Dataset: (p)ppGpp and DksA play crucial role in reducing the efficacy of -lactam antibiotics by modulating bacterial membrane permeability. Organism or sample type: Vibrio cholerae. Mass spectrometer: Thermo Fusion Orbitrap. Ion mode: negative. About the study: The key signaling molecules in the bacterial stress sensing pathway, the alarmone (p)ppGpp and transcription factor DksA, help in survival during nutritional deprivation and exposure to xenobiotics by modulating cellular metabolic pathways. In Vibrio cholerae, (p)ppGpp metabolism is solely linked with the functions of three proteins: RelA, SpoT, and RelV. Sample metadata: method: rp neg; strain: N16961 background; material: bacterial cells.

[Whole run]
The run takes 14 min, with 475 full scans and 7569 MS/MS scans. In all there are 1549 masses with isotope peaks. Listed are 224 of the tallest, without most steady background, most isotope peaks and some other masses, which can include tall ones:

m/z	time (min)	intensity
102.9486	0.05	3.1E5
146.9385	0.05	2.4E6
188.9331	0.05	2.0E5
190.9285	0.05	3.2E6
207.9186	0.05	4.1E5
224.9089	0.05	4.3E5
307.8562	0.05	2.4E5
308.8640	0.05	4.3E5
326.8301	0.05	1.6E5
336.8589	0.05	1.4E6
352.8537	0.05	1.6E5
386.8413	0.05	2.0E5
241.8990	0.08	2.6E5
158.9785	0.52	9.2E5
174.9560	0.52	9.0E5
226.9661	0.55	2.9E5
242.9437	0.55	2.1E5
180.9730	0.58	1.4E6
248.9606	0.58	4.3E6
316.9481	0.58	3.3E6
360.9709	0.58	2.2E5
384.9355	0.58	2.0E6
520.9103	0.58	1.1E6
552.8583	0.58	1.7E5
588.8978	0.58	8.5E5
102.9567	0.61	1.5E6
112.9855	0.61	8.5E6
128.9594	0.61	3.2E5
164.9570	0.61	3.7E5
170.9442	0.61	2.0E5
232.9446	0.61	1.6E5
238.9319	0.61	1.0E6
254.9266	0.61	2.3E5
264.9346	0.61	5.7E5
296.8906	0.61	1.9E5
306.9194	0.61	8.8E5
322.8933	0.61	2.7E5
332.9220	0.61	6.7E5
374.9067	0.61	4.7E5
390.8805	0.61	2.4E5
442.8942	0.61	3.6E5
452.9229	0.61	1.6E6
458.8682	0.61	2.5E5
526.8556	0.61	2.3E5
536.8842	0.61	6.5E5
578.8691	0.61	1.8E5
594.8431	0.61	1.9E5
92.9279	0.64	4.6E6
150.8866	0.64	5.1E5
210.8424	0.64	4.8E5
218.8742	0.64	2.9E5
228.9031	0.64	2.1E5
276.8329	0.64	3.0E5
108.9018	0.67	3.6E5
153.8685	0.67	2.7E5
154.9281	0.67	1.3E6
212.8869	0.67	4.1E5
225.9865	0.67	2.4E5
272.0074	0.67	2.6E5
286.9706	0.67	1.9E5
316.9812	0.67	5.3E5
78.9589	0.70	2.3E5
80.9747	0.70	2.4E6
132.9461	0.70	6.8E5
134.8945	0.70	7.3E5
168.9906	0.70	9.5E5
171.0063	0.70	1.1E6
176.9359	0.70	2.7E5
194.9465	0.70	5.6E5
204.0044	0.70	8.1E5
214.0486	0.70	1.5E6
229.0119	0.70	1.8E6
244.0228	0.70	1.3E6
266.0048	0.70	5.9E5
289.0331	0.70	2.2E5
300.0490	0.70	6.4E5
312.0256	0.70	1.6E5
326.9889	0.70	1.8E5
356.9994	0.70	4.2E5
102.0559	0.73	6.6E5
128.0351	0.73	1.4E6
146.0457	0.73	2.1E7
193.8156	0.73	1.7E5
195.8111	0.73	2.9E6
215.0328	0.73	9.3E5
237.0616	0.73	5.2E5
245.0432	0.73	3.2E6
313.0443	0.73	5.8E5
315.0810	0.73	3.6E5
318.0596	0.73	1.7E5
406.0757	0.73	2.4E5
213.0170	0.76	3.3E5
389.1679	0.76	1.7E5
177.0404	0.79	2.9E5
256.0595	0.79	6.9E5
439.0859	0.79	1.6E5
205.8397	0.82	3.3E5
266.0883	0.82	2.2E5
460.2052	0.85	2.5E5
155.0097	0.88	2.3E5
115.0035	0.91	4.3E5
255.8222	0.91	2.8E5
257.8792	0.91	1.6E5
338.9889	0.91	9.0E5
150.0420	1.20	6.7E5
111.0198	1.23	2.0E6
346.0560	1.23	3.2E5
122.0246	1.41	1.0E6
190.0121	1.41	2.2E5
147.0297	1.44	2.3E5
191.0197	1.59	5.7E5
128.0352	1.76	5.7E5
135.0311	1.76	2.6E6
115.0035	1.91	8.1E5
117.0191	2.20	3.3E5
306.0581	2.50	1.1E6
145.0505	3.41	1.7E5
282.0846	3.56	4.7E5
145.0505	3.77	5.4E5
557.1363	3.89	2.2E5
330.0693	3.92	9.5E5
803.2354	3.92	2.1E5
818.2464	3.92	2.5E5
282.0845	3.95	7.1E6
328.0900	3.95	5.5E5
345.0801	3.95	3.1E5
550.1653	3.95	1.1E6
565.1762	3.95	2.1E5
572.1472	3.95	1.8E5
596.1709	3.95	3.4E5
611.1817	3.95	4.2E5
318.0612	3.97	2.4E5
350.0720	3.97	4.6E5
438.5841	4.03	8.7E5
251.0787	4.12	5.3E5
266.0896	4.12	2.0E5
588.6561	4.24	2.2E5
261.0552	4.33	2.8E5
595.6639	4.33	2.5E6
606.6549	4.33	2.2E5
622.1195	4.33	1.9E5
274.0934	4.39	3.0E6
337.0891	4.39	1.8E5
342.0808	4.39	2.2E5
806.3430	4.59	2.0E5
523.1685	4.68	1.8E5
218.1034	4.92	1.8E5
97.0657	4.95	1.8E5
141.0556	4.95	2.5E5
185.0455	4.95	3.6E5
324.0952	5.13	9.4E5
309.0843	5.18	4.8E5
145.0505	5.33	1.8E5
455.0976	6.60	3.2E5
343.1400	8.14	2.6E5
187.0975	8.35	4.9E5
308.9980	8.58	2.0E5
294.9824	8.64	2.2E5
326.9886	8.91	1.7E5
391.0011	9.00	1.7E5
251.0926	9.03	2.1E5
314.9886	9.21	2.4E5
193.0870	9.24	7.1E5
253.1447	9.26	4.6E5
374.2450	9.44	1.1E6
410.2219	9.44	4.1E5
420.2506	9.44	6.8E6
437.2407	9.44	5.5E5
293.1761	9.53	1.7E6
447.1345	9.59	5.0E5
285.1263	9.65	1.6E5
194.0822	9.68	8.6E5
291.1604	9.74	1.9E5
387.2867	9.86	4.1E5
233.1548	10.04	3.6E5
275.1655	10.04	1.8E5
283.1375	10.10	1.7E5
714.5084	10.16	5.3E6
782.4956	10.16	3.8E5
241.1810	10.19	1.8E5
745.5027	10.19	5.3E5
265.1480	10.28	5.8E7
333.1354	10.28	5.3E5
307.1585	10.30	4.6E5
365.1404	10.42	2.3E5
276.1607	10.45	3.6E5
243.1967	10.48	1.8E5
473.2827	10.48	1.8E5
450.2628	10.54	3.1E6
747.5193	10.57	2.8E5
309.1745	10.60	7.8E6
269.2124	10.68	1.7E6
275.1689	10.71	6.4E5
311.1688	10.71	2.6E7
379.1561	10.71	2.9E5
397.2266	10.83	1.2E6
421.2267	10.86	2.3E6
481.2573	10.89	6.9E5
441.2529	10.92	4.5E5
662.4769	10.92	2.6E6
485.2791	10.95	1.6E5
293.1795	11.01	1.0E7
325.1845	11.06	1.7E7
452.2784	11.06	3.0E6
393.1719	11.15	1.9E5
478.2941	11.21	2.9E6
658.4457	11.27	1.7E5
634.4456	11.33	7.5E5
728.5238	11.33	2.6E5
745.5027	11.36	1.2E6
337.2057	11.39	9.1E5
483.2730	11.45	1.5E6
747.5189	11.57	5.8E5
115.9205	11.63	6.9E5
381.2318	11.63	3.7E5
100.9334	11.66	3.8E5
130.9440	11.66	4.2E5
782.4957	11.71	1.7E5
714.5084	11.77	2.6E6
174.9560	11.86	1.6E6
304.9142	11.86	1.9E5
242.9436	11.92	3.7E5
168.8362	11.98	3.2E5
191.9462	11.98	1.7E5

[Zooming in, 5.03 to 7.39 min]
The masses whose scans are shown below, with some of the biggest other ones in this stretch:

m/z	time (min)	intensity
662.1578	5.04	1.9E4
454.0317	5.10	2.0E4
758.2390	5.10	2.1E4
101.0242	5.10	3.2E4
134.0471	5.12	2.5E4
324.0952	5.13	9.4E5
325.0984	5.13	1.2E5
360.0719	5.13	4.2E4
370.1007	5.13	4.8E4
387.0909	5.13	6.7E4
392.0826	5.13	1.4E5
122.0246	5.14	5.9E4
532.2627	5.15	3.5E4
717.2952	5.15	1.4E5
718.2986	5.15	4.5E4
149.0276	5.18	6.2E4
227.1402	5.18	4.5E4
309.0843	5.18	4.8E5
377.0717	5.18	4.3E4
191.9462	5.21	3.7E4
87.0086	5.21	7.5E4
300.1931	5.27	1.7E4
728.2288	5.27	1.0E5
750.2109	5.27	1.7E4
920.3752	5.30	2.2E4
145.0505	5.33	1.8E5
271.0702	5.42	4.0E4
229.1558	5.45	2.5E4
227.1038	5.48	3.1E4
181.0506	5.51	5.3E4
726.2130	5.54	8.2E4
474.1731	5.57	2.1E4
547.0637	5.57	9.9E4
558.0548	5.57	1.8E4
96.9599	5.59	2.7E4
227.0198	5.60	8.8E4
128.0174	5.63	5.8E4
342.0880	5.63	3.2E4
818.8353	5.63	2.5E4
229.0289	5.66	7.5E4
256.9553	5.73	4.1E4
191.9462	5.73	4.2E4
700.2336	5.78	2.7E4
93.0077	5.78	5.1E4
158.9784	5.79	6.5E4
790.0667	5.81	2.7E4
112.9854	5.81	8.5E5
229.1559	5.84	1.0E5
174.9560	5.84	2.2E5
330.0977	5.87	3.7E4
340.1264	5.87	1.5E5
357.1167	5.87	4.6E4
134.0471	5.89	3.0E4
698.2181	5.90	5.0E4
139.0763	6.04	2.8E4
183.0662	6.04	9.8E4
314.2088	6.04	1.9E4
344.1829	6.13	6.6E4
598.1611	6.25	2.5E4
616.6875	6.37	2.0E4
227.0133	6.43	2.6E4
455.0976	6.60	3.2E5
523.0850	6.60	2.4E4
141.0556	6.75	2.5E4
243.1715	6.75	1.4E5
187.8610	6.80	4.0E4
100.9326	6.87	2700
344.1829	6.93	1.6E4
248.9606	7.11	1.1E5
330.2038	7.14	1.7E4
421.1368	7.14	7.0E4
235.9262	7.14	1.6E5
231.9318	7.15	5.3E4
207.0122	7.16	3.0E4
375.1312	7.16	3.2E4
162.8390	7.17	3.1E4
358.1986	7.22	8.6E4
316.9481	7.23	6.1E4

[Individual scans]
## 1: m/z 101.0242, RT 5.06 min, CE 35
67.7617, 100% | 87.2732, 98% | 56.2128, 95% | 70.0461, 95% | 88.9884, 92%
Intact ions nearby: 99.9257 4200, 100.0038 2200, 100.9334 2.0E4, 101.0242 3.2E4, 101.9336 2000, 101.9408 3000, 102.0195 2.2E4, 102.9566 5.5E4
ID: Tentative composition C4H5O3-. May be an in-source fragment. Some main peaks are unassigned, so the spectrum may be mixed.

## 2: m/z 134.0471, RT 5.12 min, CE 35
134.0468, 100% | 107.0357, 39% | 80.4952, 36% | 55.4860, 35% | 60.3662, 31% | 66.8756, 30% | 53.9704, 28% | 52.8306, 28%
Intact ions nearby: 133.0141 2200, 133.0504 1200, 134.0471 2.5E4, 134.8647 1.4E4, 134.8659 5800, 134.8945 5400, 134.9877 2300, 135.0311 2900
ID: Tentative composition C5H4N5-. This scan alone may not settle the call. Some main peaks are unassigned, so the spectrum may be mixed.

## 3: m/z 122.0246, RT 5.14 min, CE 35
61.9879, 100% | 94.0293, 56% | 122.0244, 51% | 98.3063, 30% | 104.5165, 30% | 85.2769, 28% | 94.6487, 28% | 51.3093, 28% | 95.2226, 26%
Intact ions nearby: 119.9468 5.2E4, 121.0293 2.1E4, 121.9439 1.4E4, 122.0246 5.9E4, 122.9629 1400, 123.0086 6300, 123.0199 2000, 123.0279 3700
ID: Tentative composition C6H4NO2-. Some main peaks are unassigned, so the spectrum may be mixed.

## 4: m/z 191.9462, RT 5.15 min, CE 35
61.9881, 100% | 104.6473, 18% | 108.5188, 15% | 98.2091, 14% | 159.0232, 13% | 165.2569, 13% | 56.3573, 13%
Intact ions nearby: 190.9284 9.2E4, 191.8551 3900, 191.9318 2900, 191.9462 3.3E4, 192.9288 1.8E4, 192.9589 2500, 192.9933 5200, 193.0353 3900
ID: Reads as inorganic or metal-containing ion. This scan alone may not settle the call. Confidence 0.78.

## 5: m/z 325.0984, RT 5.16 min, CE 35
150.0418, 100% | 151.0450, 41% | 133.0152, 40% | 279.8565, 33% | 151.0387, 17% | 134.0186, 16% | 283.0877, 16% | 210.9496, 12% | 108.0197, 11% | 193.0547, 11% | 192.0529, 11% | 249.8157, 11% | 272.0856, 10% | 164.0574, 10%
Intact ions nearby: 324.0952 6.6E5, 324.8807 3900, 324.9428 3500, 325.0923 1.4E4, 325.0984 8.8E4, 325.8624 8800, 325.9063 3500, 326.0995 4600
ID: Likely formula C12H15N5O6 ([M-H]-, ion C12H14N5O6-). Confidence 0.93. Class: Purine nucleosides. The selected precursor is its M+1 isotope peak.

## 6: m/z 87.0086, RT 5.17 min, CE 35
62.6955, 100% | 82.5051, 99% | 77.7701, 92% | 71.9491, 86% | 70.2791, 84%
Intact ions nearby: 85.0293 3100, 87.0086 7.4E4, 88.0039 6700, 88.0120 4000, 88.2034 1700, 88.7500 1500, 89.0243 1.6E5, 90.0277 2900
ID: Ion formula C3H3O3-; adduct and structure open. May be an in-source fragment. Some main peaks are unassigned, so the spectrum may be mixed.

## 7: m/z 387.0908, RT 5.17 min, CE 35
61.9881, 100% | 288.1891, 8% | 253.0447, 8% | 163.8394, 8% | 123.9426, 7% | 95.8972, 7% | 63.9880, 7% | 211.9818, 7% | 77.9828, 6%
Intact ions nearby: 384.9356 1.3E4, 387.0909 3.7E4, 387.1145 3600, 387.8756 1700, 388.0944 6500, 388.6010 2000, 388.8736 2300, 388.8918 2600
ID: Not annotated.

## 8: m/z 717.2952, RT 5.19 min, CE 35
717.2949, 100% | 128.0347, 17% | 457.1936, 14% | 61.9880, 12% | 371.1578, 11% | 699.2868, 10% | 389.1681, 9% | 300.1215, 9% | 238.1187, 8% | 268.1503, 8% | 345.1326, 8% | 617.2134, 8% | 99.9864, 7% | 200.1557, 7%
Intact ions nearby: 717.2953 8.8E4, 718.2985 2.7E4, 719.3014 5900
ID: Ion formula C29H45N6O15-; adduct and structure open. This scan alone may not settle the call. Confidence 0.92.
Peak assignments: 128.0347: C5H6NO3-; 238.1187: C11H16N3O3-; 268.1503: C9H22N3O6-; 300.1215: C14H20O7-•; 345.1326: C17H19N3O5-•; 371.1578: C15H23N4O7-; 389.1681: C15H25N4O8-; 717.2949: precursor

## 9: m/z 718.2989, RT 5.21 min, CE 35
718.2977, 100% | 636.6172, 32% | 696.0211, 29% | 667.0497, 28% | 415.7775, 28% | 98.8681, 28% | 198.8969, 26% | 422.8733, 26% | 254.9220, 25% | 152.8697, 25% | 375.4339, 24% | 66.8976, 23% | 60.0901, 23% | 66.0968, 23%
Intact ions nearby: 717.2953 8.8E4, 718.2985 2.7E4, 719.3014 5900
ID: Ion formula C29H45N6O15-; adduct and structure open. The selected precursor is its M+1 isotope peak.

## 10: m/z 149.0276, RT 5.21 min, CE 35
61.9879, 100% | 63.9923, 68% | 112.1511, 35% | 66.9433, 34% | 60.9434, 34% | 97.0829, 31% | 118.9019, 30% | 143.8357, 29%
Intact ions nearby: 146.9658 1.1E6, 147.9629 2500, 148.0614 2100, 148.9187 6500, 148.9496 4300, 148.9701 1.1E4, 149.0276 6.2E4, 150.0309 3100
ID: Reads as inorganic or metal-containing ion. Confidence 0.65.

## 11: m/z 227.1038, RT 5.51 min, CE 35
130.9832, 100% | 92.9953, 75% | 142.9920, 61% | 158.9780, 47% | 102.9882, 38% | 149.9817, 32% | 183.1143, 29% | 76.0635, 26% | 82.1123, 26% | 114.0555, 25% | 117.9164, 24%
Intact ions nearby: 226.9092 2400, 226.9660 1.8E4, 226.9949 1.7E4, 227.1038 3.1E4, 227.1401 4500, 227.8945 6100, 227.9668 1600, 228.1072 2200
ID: Not annotated. The spectrum may be mixed.

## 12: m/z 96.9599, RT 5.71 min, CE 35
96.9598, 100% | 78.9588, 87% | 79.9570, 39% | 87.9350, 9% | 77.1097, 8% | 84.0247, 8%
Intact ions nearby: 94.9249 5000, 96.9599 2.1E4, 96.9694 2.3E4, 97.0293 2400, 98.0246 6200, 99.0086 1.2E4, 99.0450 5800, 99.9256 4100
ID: Reads as inorganic or metal-containing ion. Confidence 0.65. The spectrum may be mixed.

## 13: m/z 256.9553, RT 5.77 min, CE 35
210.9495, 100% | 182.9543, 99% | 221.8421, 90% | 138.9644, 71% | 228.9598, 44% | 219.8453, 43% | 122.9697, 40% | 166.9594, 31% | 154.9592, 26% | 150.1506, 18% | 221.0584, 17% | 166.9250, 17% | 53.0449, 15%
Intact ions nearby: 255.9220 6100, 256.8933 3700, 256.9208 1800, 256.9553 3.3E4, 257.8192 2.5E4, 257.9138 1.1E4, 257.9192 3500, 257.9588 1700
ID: Reads as inorganic or metal-containing ion. Confidence 0.80.

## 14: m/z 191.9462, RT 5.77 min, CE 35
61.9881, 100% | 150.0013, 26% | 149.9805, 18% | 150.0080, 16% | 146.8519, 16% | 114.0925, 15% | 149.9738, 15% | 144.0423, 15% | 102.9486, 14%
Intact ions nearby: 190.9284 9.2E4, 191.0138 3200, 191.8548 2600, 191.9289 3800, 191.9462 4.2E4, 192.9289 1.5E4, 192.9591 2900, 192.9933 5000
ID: Reads as inorganic or metal-containing ion. This scan alone may not settle the call. Confidence 0.78.

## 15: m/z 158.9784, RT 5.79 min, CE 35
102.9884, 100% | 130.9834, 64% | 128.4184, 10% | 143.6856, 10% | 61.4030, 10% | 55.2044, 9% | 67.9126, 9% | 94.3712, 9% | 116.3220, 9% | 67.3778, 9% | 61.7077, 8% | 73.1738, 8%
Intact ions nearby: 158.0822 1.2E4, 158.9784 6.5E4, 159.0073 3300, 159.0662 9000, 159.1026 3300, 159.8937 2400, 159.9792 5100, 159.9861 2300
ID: Probably not a sample metabolite as such: magnesium adduct ion, MgC3H3O6-. This scan alone may not settle the call. Confidence 0.84.

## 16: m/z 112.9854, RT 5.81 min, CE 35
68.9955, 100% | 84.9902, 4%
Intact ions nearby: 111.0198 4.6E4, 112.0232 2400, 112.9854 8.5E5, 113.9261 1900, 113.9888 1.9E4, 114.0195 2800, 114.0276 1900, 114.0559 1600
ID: [M-H]- of C2HF3O2, probably Trifluoroacetic acid, O=C(O)C(F)(F)F. Confidence 0.81. Class: Carboxylic acids and derivatives.
Peak assignments: 68.9955: CF3- loss of CO2
Candidates for C2HF3O2 [M-H]-, with the chance of each: Trifluoroacetic acid, O=C(O)C(F)(F)F: 0.81; none of these: 0.19

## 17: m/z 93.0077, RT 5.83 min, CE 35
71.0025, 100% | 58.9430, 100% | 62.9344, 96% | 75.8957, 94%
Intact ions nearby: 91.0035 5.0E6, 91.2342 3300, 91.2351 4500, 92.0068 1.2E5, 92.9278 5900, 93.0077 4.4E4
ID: Reads as inorganic or metal-containing ion. Confidence 0.65.

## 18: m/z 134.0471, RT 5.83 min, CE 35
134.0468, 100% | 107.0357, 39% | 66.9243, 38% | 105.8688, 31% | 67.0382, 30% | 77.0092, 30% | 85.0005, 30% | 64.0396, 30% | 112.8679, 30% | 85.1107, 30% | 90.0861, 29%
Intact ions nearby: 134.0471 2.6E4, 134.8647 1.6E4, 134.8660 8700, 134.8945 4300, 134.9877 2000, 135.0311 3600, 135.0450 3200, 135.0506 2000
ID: Tentative composition C5H4N5-. This scan alone may not settle the call. Some main peaks are unassigned, so the spectrum may be mixed.

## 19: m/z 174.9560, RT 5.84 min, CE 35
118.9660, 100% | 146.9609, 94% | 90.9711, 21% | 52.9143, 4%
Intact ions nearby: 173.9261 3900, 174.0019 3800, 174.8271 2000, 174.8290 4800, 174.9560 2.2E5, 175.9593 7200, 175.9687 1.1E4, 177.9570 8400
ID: Probably not a sample metabolite as such: calcium adduct ion, CaC3H3O6-. Confidence 0.89.

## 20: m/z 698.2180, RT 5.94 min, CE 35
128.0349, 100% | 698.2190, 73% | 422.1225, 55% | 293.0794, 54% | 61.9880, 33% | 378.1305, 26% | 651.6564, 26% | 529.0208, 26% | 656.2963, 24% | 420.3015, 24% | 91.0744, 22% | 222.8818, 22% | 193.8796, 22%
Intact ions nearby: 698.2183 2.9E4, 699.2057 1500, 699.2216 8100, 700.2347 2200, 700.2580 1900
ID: Unknown.

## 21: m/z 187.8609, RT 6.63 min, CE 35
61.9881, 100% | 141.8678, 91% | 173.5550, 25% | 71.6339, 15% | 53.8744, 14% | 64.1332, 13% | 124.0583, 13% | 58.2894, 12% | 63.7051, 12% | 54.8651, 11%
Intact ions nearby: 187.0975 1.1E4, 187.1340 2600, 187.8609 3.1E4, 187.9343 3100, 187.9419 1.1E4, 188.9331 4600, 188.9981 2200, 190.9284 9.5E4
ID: Reads as inorganic or metal-containing ion. This scan alone may not settle the call. Confidence 0.78.

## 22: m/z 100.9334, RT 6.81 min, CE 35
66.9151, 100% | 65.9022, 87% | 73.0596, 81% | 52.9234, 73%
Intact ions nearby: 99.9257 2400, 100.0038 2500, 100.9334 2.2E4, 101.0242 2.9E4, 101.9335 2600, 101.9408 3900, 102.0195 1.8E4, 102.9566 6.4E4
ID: Reads as inorganic or metal-containing ion. Confidence 0.65. The spectrum may be mixed.

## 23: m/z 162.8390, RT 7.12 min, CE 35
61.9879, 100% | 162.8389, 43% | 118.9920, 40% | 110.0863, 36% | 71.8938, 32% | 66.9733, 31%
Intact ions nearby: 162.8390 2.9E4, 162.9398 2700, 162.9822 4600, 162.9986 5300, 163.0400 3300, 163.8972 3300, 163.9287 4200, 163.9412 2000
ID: Reads as inorganic or metal-containing ion. Confidence 0.65.

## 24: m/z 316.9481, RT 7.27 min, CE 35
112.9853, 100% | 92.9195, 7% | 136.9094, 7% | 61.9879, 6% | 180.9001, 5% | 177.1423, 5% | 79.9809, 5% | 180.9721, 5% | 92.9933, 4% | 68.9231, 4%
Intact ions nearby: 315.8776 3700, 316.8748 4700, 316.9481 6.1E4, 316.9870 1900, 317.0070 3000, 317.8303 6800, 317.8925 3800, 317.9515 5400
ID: Reads as inorganic or metal-containing ion. Confidence 0.80.

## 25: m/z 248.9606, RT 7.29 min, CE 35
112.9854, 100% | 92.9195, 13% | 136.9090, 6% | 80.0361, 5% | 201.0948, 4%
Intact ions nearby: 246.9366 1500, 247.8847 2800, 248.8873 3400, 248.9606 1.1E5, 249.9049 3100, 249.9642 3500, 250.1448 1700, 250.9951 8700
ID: Reads as inorganic or metal-containing ion. This scan alone may not settle the call. Confidence 0.78.

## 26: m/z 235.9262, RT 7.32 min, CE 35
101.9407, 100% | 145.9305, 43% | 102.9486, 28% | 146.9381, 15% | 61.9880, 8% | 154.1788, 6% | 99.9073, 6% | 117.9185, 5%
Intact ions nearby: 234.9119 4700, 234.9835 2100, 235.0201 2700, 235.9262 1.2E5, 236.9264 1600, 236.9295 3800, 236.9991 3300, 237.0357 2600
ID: Reads as inorganic or metal-containing ion. Confidence 0.80.

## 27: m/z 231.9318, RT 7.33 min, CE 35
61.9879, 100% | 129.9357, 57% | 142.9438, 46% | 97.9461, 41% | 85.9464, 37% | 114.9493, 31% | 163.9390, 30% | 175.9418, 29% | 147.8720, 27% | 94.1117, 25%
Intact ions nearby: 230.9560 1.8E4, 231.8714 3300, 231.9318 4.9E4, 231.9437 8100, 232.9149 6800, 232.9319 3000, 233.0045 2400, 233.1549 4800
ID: Reads as inorganic or metal-containing ion. Confidence 0.80.

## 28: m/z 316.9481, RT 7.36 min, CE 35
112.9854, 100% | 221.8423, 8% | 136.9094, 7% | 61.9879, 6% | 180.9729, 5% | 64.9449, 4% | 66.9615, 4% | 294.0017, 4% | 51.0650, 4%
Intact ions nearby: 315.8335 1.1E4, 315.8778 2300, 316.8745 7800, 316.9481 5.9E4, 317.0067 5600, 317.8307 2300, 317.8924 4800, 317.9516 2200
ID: Reads as inorganic or metal-containing ion. Confidence 0.80.

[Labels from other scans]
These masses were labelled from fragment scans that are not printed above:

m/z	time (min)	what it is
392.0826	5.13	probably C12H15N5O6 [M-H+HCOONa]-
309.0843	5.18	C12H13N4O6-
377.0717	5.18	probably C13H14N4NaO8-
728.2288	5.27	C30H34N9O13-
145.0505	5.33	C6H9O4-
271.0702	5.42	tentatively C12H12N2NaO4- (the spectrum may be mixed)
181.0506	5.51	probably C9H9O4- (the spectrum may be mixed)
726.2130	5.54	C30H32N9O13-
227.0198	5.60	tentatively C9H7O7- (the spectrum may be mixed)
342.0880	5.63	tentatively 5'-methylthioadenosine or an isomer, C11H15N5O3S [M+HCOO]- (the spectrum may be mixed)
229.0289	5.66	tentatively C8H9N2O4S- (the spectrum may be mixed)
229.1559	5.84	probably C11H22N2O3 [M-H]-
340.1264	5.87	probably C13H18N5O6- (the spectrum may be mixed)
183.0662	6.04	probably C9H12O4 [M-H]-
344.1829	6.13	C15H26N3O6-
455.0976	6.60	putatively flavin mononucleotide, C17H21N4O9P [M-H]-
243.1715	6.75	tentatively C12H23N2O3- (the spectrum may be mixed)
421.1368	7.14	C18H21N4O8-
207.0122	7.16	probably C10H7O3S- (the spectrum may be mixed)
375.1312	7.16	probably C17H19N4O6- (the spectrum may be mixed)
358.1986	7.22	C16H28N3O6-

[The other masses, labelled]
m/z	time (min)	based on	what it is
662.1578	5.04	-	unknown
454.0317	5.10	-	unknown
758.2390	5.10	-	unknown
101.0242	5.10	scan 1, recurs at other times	tentatively C4H5O3- (the spectrum may be mixed) (perhaps background, or a peak's tail)
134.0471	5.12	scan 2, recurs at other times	tentatively C5H4N5- (the spectrum may be mixed) (perhaps background, or a peak's tail)
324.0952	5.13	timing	probably [M-H]- of the molecule that gives 392.0826 (C12H15N5O6)
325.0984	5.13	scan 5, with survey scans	probably an isotope peak of 324.0952
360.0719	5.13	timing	probably [M+Cl]- of the molecule that gives 392.0826 (C12H15N5O6)
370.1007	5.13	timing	probably [M+HCOO]- of the molecule that gives 392.0826 (C12H15N5O6)
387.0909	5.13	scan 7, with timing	probably [M+NO3]- of the molecule that gives 392.0826 (C12H15N5O6)
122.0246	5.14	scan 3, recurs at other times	tentatively C6H4NO2- (the spectrum may be mixed) (perhaps background, or a peak's tail)
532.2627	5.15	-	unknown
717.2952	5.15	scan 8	probably C29H45N6O15-
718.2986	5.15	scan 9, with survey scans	probably an isotope peak of 717.2952
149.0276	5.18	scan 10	probably an inorganic or metal-containing ion
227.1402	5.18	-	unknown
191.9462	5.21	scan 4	probably an inorganic or metal-containing ion
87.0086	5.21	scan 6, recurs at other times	probably C3H3O3- (the spectrum may be mixed) (perhaps background, or a peak's tail)
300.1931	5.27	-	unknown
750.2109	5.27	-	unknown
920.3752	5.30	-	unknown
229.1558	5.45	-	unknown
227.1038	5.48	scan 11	unknown
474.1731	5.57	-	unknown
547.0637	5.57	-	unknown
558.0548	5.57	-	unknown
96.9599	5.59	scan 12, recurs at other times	probably an inorganic or metal-containing ion (perhaps background, or a peak's tail)
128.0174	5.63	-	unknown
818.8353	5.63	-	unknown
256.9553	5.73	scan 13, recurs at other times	probably an inorganic or metal-containing ion (perhaps background, or a peak's tail)
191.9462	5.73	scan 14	probably an inorganic or metal-containing ion
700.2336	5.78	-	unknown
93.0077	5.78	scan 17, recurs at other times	probably an inorganic or metal-containing ion (perhaps background, or a peak's tail)
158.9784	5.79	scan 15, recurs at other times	probably a magnesium adduct ion (perhaps background, or a peak's tail)
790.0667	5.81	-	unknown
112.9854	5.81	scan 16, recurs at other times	likely Trifluoroacetic acid, C2HF3O2 [M-H]-, usually a lab contaminant (perhaps background, or a peak's tail)
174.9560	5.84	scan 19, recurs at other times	probably a calcium adduct ion (perhaps background, or a peak's tail)
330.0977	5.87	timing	probably [M+Cl]- of the molecule that gives 340.1264 (C12H17N5O4)
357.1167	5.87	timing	probably [M+NO3]- of the molecule that gives 340.1264 (C12H17N5O4)
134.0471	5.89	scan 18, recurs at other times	tentatively C5H4N5- (the spectrum may be mixed) (perhaps background, or a peak's tail)
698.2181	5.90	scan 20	unknown
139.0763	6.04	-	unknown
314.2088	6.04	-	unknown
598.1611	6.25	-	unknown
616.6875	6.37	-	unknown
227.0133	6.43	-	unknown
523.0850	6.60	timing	probably [M-H+HCOONa]- of the molecule that gives 455.0976 (putatively flavin mononucleotide)
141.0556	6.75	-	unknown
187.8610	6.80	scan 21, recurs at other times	probably an inorganic or metal-containing ion (perhaps background, or a peak's tail)
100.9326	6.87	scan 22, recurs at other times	probably an inorganic or metal-containing ion (perhaps background, or a peak's tail)
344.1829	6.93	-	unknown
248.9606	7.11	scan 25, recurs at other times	probably an inorganic or metal-containing ion (perhaps background, or a peak's tail)
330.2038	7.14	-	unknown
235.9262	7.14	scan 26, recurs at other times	probably an inorganic or metal-containing ion (perhaps background, or a peak's tail)
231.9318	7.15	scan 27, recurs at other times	probably an inorganic or metal-containing ion (perhaps background, or a peak's tail)
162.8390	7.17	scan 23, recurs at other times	probably an inorganic or metal-containing ion (perhaps background, or a peak's tail)
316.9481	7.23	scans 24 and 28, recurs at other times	probably an inorganic or metal-containing ion (perhaps background, or a peak's tail)

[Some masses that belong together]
- At 5.13 min, 5 masses probably come from one molecule, C12H15N5O6: 392.0826 [M-H+HCOONa]-, 324.0952 [M-H]-, 370.1007 [M+HCOO]-, 360.0719 [M+Cl]- and 387.0909 [M+NO3]-.
- At 5.87 min, 3 masses probably come from one molecule, C12H17N5O4: 340.1264 [M+HCOO]-, 330.0977 [M+Cl]- and 357.1167 [M+NO3]-.
- At 6.60 min, 2 masses probably come from one molecule, putatively flavin mononucleotide (C17H21N4O9P): 455.0976 [M-H]- and 523.0850 [M-H+HCOONa]-.